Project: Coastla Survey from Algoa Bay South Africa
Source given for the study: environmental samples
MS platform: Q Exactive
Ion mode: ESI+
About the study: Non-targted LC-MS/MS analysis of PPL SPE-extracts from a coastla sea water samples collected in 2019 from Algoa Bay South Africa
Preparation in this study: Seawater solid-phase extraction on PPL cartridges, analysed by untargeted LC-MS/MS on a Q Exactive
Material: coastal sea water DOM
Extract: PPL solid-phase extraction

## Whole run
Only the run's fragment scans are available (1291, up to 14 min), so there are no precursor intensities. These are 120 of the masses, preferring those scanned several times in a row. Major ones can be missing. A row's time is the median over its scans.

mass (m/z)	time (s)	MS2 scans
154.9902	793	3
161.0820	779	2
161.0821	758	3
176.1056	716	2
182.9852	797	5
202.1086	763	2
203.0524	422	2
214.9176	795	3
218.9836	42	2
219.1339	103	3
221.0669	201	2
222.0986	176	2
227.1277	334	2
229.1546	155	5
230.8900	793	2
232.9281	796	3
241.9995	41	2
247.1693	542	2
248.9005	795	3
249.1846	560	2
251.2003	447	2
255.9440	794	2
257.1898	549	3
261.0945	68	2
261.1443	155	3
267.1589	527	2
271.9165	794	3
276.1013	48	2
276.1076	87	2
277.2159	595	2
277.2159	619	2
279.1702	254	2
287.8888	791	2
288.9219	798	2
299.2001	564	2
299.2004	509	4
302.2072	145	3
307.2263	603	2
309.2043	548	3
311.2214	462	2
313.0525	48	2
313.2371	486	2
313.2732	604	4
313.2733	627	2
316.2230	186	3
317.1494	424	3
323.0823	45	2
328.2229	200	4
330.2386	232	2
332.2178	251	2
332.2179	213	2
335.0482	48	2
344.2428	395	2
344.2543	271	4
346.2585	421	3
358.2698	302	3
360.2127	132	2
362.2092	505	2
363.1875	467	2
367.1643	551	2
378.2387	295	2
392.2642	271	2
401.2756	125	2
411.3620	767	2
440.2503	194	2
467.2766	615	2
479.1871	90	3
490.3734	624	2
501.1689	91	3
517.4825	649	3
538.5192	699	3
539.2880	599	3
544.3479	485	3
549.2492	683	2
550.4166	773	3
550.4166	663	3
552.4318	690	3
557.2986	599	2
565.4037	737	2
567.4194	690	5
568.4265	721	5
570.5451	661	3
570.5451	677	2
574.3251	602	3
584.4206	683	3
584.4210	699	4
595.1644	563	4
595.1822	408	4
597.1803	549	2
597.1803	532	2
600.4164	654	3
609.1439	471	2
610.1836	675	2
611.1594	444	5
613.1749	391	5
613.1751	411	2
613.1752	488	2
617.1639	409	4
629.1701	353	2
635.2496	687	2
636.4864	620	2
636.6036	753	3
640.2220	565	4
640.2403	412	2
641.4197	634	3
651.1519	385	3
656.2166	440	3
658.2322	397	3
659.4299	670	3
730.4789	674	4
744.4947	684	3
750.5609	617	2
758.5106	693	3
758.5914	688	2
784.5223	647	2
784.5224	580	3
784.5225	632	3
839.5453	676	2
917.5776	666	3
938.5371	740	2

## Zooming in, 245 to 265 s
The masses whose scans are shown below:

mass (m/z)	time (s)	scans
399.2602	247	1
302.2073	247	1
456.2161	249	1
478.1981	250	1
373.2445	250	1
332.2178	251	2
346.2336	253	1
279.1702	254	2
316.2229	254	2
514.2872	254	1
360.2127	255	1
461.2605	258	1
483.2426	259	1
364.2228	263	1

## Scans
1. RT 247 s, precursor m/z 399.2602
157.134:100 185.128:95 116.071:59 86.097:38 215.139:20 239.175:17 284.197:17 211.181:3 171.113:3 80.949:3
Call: Likely formula C19H34N4O5 ([M+H]+, ion C19H35N4O5+). (p = 0.97).
Peak assignments:
- 86.097: C5H12N+
- 116.071: C5H10NO2+
- 157.134: C8H17N2O+
- 185.128: C9H17N2O2+
- 215.139: C10H19N2O3+ loss of C9H16N2O2
- 239.175: C13H23N2O2+ loss of C6H12N2O3
- 284.197: C14H26N3O3+ loss of C5H9NO2
Ranked candidates for C19H34N4O5 [M+H]+:
- CCC(C)C(N)C(=O)NC(C)C(=O)NC(C(=O)N1CCCC1C(=O)O)C(C)C: 0.05
- CC(C)CC(NC(=O)C(C)N)C(=O)NC(C(=O)N1CCCC1C(=O)O)C(C)C (in silico): 0.03
- CCC(C)C(NC(=O)C(C)N)C(=O)NC(C(=O)N1CCCC1C(=O)O)C(C)C (in silico): 0.03
- something else: 0.89

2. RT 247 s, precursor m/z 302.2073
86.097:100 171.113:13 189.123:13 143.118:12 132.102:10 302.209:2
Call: Likely formula C14H27N3O4 ([M+H]+, ion C14H28N3O4+). (p = 0.90).
Peak assignments:
- 86.097: C5H12N+
- 132.102: C6H14NO2+ loss of C8H14N2O2
- 143.118: C7H15N2O+ loss of C7H13NO3
- 171.113: C8H15N2O2+ loss of C6H13NO2
- 189.123: C8H17N2O3+ loss of C6H11NO
- 302.209: precursor
Ranked candidates for C14H27N3O4 [M+H]+:
- CC(C)CC(N)C(=O)NCC(=O)NC(CC(C)C)C(=O)O: 0.42
- Leu-Gly-Ile, CCC(C)C(NC(=O)CNC(=O)C(N)CC(C)C)C(=O)O: 0.07
- Gly-Leu-Leu, CC(C)CC(NC(=O)C(CC(C)C)NC(=O)CN)C(=O)O: 0.05
- Ile-Gly-Leu, CCC(C)C(N)C(=O)NCC(=O)NC(CC(C)C)C(=O)O: 0.05
- Gly-Ile-Ile, CCC(C)C(NC(=O)C(NC(=O)CN)C(C)CC)C(=O)O: 0.04
- something else: 0.37

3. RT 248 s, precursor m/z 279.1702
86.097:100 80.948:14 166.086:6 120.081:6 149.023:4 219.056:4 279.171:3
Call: Likely formula C15H22N2O3 ([M+H]+, ion C15H23N2O3+). (p = 0.99). Class: Carboxylic acids and derivatives.
Peak assignments:
- 86.097: C5H12N+ loss of C10H11NO3
- 120.081: C8H10N+ loss of C7H13NO3
- 166.086: C9H12NO2+ loss of C6H11NO
- 279.171: precursor
Ranked candidates for C15H22N2O3 [M+H]+:
- H-Leu-Phe-OH, CC(C)CC(N)C(=O)NC(Cc1ccccc1)C(=O)O: 0.21
- H-Ile-Phe, CCC(C)C(N)C(=O)NC(Cc1ccccc1)C(=O)O: 0.12
- something else: 0.67

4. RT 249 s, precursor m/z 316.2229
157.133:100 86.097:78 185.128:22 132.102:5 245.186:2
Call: Likely formula C15H29N3O4 ([M+H]+, ion C15H30N3O4+). (p = 1.00).
Peak assignments:
- 86.097: C5H12N+
- 132.102: C6H14NO2+ loss of C9H16N2O2
- 157.133: C8H17N2O+ loss of C7H13NO3
- 185.128: C9H17N2O2+ loss of C6H13NO2
Ranked candidates for C15H29N3O4 [M+H]+:
- Ala-Ile-Ile, CCC(C)C(NC(=O)C(NC(=O)C(C)N)C(C)CC)C(=O)O: 0.08
- Ala-Ile-Leu, CCC(C)C(NC(=O)C(C)N)C(=O)NC(CC(C)C)C(=O)O: 0.06
- Ala-Leu-Ile, CCC(C)C(NC(=O)C(CC(C)C)NC(=O)C(C)N)C(=O)O: 0.05
- Ala-Leu-Leu, CC(C)CC(NC(=O)C(CC(C)C)NC(=O)C(C)N)C(=O)O: 0.03
- something else: 0.78

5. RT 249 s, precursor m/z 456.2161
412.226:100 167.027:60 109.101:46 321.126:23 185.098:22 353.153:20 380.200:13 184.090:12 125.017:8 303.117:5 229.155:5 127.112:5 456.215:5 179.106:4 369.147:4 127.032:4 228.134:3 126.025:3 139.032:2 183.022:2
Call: Tentative formulas, best first: C21H34N3O6S+ 0.49. Neutral losses: CO2 to 412.226. By mass alone: 109.101 C8H13+.

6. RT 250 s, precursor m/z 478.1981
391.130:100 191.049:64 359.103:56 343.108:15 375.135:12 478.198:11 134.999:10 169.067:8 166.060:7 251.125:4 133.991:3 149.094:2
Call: Tentative formulas, best first: C21H33N3NaO6S+ 0.13.

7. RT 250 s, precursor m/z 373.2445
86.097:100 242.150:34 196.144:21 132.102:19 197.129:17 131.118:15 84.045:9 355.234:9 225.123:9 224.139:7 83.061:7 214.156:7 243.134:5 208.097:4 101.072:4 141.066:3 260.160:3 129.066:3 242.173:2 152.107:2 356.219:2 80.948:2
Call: [M+H]+ of C17H32N4O5; a weak lead is Gln-Leu-Ile, CCC(C)C(NC(=O)C(CC(C)C)NC(=O)C(N)CCC(N)=O)C(=O)O or something close to it. (p = 0.51). Class: Carboxylic acids and derivatives.
Peak assignments:
- 83.061: C4H7N2+
- 84.045: C4H6NO+
- 86.097: C5H12N+
- 131.118: C6H15N2O+
- 132.102: C6H14NO2+
- 196.144: C10H18N3O+ loss of C7H15NO4
- 197.129: C10H17N2O2+ loss of C7H16N2O3
- 214.156: C10H20N3O2+ loss of C7H13NO3
- 224.139: C11H18N3O2+ loss of C6H15NO3
- 225.123: C11H17N2O3+ loss of C6H16N2O2
- 242.150: C11H20N3O3+ loss of C6H13NO2
- 243.134: C11H19N2O4+ loss of C6H14N2O
- 355.234: C17H31N4O4+ loss of H2O

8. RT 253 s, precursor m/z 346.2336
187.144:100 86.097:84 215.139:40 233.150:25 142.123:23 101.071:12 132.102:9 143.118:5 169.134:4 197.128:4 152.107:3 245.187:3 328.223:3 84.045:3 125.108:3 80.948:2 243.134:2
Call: Likely formula C16H31N3O5 ([M+H]+, ion C16H32N3O5+). (p = 0.98). Class: Polypeptides.
Peak assignments:
- 86.097: C5H12N+
- 101.071: C4H9N2O+
- 132.102: C6H14NO2+
- 142.123: C8H16NO+
- 143.118: C7H15N2O+
- 187.144: C9H19N2O2+ loss of C7H13NO3
- 215.139: C10H19N2O3+ loss of C6H13NO2
- 233.150: C10H21N2O4+ loss of C6H11NO
Ranked candidates for C16H31N3O5 [M+H]+:
- Thr-Ile-Ile, CCC(C)C(NC(=O)C(NC(=O)C(N)C(C)O)C(C)CC)C(=O)O: 0.13
- Thr-Ile-Leu, CCC(C)C(NC(=O)C(N)C(C)O)C(=O)NC(CC(C)C)C(=O)O: 0.07
- Thr-Leu-Ile, CCC(C)C(NC(=O)C(CC(C)C)NC(=O)C(N)C(C)O)C(=O)O: 0.05
- something else: 0.75

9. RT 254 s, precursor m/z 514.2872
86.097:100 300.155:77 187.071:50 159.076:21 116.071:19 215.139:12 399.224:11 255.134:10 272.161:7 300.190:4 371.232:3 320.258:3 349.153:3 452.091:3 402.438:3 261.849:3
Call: Tentative composition C23H40N5O8+. (p = 0.84).
Peak assignments:
- 86.097: C5H12N+
- 116.071: C5H10NO2+
- 159.076: C6H11N2O3+
- 187.071: C7H11N2O4+
- 215.139: C10H19N2O3+
- 255.134: C12H19N2O4+
- 272.161: C12H22N3O4+
- 300.155: C13H22N3O5+
- 399.224: C18H31N4O6+ loss of C5H9NO2

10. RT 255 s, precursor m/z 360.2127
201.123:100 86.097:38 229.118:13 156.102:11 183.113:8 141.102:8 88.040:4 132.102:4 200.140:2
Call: Likely formula C16H29N3O6 ([M+H]+, ion C16H30N3O6+). (p = 1.00). Class: Polypeptides.
Peak assignments:
- 86.097: C5H12N+
- 88.040: C3H6NO2+
- 141.102: C7H13N2O+
- 156.102: C8H14NO2+
- 183.113: C9H15N2O2+ loss of C7H15NO4
- 201.123: C9H17N2O3+ loss of C7H13NO3
- 229.118: C10H17N2O4+ loss of C6H13NO2
Ranked candidates for C16H29N3O6 [M+H]+:
- Asp-Ile-Ile, CCC(C)C(NC(=O)C(NC(=O)C(N)CC(=O)O)C(C)CC)C(=O)O: 0.11
- Asp-Leu-Ile, CCC(C)C(NC(=O)C(CC(C)C)NC(=O)C(N)CC(=O)O)C(=O)O: 0.08
- Asp-Leu-Leu, CC(C)CC(NC(=O)C(CC(C)C)NC(=O)C(N)CC(=O)O)C(=O)O: 0.07
- Asp-Ile-Leu, CCC(C)C(NC(=O)C(N)CC(=O)O)C(=O)NC(CC(C)C)C(=O)O: 0.07
- something else: 0.67

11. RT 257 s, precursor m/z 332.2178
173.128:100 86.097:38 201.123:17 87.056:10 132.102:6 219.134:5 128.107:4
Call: Likely formula C15H29N3O5 ([M+H]+, ion C15H30N3O5+). (p = 1.00). Class: Carboxylic acids and derivatives.
Peak assignments:
- 86.097: C5H12N+
- 87.056: C3H7N2O+
- 132.102: C6H14NO2+
- 173.128: C8H17N2O2+ loss of C7H13NO3
- 201.123: C9H17N2O3+ loss of C6H13NO2
- 219.134: C9H19N2O4+ loss of C6H11NO
Ranked candidates for C15H29N3O5 [M+H]+:
- Ser-Ile-Ile, CCC(C)C(NC(=O)C(NC(=O)C(N)CO)C(C)CC)C(=O)O: 0.16
- Ser-Ile-Leu, CCC(C)C(NC(=O)C(N)CO)C(=O)NC(CC(C)C)C(=O)O: 0.10
- Ser-Leu-Leu, CC(C)CC(NC(=O)C(CC(C)C)NC(=O)C(N)CO)C(=O)O: 0.04
- Ser-Leu-Ile, CCC(C)C(NC(=O)C(CC(C)C)NC(=O)C(N)CO)C(=O)O: 0.04
- something else: 0.66

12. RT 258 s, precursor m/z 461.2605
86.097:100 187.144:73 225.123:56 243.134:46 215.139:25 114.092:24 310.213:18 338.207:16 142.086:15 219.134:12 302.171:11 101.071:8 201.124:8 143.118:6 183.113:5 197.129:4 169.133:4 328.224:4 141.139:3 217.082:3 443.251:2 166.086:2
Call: Likely formula C20H36N4O8 ([M+H]+, ion C20H37N4O8+). (p = 0.99).
Peak assignments:
- 86.097: C5H12N+
- 101.071: C4H9N2O+
- 114.092: C6H12NO+
- 142.086: C7H12NO2+
- 143.118: C7H15N2O+
- 183.113: C9H15N2O2+
- 187.144: C9H19N2O2+
- 201.124: C9H17N2O3+
- 215.139: C10H19N2O3+
- 219.134: C9H19N2O4+
- 225.123: C11H17N2O3+
- 243.134: C11H19N2O4+
- 302.171: C13H24N3O5+ loss of C7H13NO3
- 310.213: C16H28N3O3+ loss of C4H9NO5
- 338.207: C17H28N3O4+ loss of C3H9NO4

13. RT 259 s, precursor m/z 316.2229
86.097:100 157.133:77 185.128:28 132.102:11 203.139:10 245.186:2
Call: Likely formula C15H29N3O4 ([M+H]+, ion C15H30N3O4+). (p = 0.99).
Peak assignments:
- 86.097: C5H12N+
- 132.102: C6H14NO2+ loss of C9H16N2O2
- 157.133: C8H17N2O+ loss of C7H13NO3
- 185.128: C9H17N2O2+ loss of C6H13NO2
- 203.139: C9H19N2O3+ loss of C6H11NO
Ranked candidates for C15H29N3O4 [M+H]+:
- Ala-Ile-Ile, CCC(C)C(NC(=O)C(NC(=O)C(C)N)C(C)CC)C(=O)O: 0.08
- Ala-Ile-Leu, CCC(C)C(NC(=O)C(C)N)C(=O)NC(CC(C)C)C(=O)O: 0.06
- Ala-Leu-Ile, CCC(C)C(NC(=O)C(CC(C)C)NC(=O)C(C)N)C(=O)O: 0.05
- Ala-Leu-Leu, CC(C)CC(NC(=O)C(CC(C)C)NC(=O)C(C)N)C(=O)O: 0.03
- something else: 0.78

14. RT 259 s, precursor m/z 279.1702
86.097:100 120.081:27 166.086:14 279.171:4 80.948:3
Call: [M+H]+ of C15H22N2O3; a weak lead is H-Leu-Phe-OH, CC(C)CC(N)C(=O)NC(Cc1ccccc1)C(=O)O or something close to it. (p = 0.53). Class: Carboxylic acids and derivatives.
Peak assignments:
- 86.097: C5H12N+ loss of C10H11NO3
- 120.081: C8H10N+ loss of C7H13NO3
- 166.086: C9H12NO2+ loss of C6H11NO
- 279.171: precursor

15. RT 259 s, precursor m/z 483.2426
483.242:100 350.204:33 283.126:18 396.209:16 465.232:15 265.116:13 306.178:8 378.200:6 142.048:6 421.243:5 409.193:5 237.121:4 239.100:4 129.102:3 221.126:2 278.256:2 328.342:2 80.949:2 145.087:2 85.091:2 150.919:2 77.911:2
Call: Comes out with scan 12, and together they fit one molecule, C20H36N4O8, as [M+H]+ there and [M+Na]+ here. The ion is then C20H36N4NaO8+.
Peak assignments:
- 129.102: C6H13N2O+
- 142.048: C4H9NNaO3+
- 145.087: C7H13O3+
- 221.126: C10H18N2NaO2+
- 237.121: C10H18N2NaO3+
- 239.100: C9H16N2NaO4+
- 265.116: C11H18N2NaO4+
- 378.200: C17H29N3NaO5+ loss of C3H7NO3
- 421.243: C19H34N4NaO5+ loss of CH2O3
- 465.232: C20H34N4NaO7+ loss of H2O
- 483.242: precursor

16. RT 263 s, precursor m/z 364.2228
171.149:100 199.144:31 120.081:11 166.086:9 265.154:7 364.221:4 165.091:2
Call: [M+H]+ of C19H29N3O4; probably Val-Val-Phe, CC(C)C(N)C(=O)NC(C(=O)NC(Cc1ccccc1)C(=O)O)C(C)C or a near isomer. (p = 0.75). Class: Polypeptides.
Peak assignments:
- 120.081: C8H10N+
- 166.086: C9H12NO2+ loss of C10H18N2O2
- 171.149: C9H19N2O+ loss of C10H11NO3
- 199.144: C10H19N2O2+ loss of C9H11NO2
- 265.154: C14H21N2O3+ loss of C5H9NO
- 364.221: precursor

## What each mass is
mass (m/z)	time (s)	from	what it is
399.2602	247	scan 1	probably C19H34N4O5 [M+H]+
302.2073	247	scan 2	probably C14H27N3O4 [M+H]+
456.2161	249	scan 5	not assigned
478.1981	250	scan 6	not assigned
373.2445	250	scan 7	tentatively Gln-Leu-Ile or an isomer, C17H32N4O5 [M+H]+
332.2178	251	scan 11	probably C15H29N3O5 [M+H]+
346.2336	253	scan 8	probably C16H31N3O5 [M+H]+
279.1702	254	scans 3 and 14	tentatively H-Leu-Phe-OH or an isomer, C15H22N2O3 [M+H]+
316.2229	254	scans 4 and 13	probably C15H29N3O4 [M+H]+
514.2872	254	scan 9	tentatively C23H40N5O8+
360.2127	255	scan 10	probably C16H29N3O6 [M+H]+
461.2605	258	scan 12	probably C20H36N4O8 [M+H]+
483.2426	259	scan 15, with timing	probably [M+Na]+ of the molecule that gives 461.2605 (C20H36N4O8)
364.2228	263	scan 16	likely Val-Val-Phe or an isomer, C19H29N3O4 [M+H]+

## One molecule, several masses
- At 258 s, 2 masses probably come from one molecule, C20H36N4O8: 461.2605 [M+H]+ and 483.2426 [M+Na]+.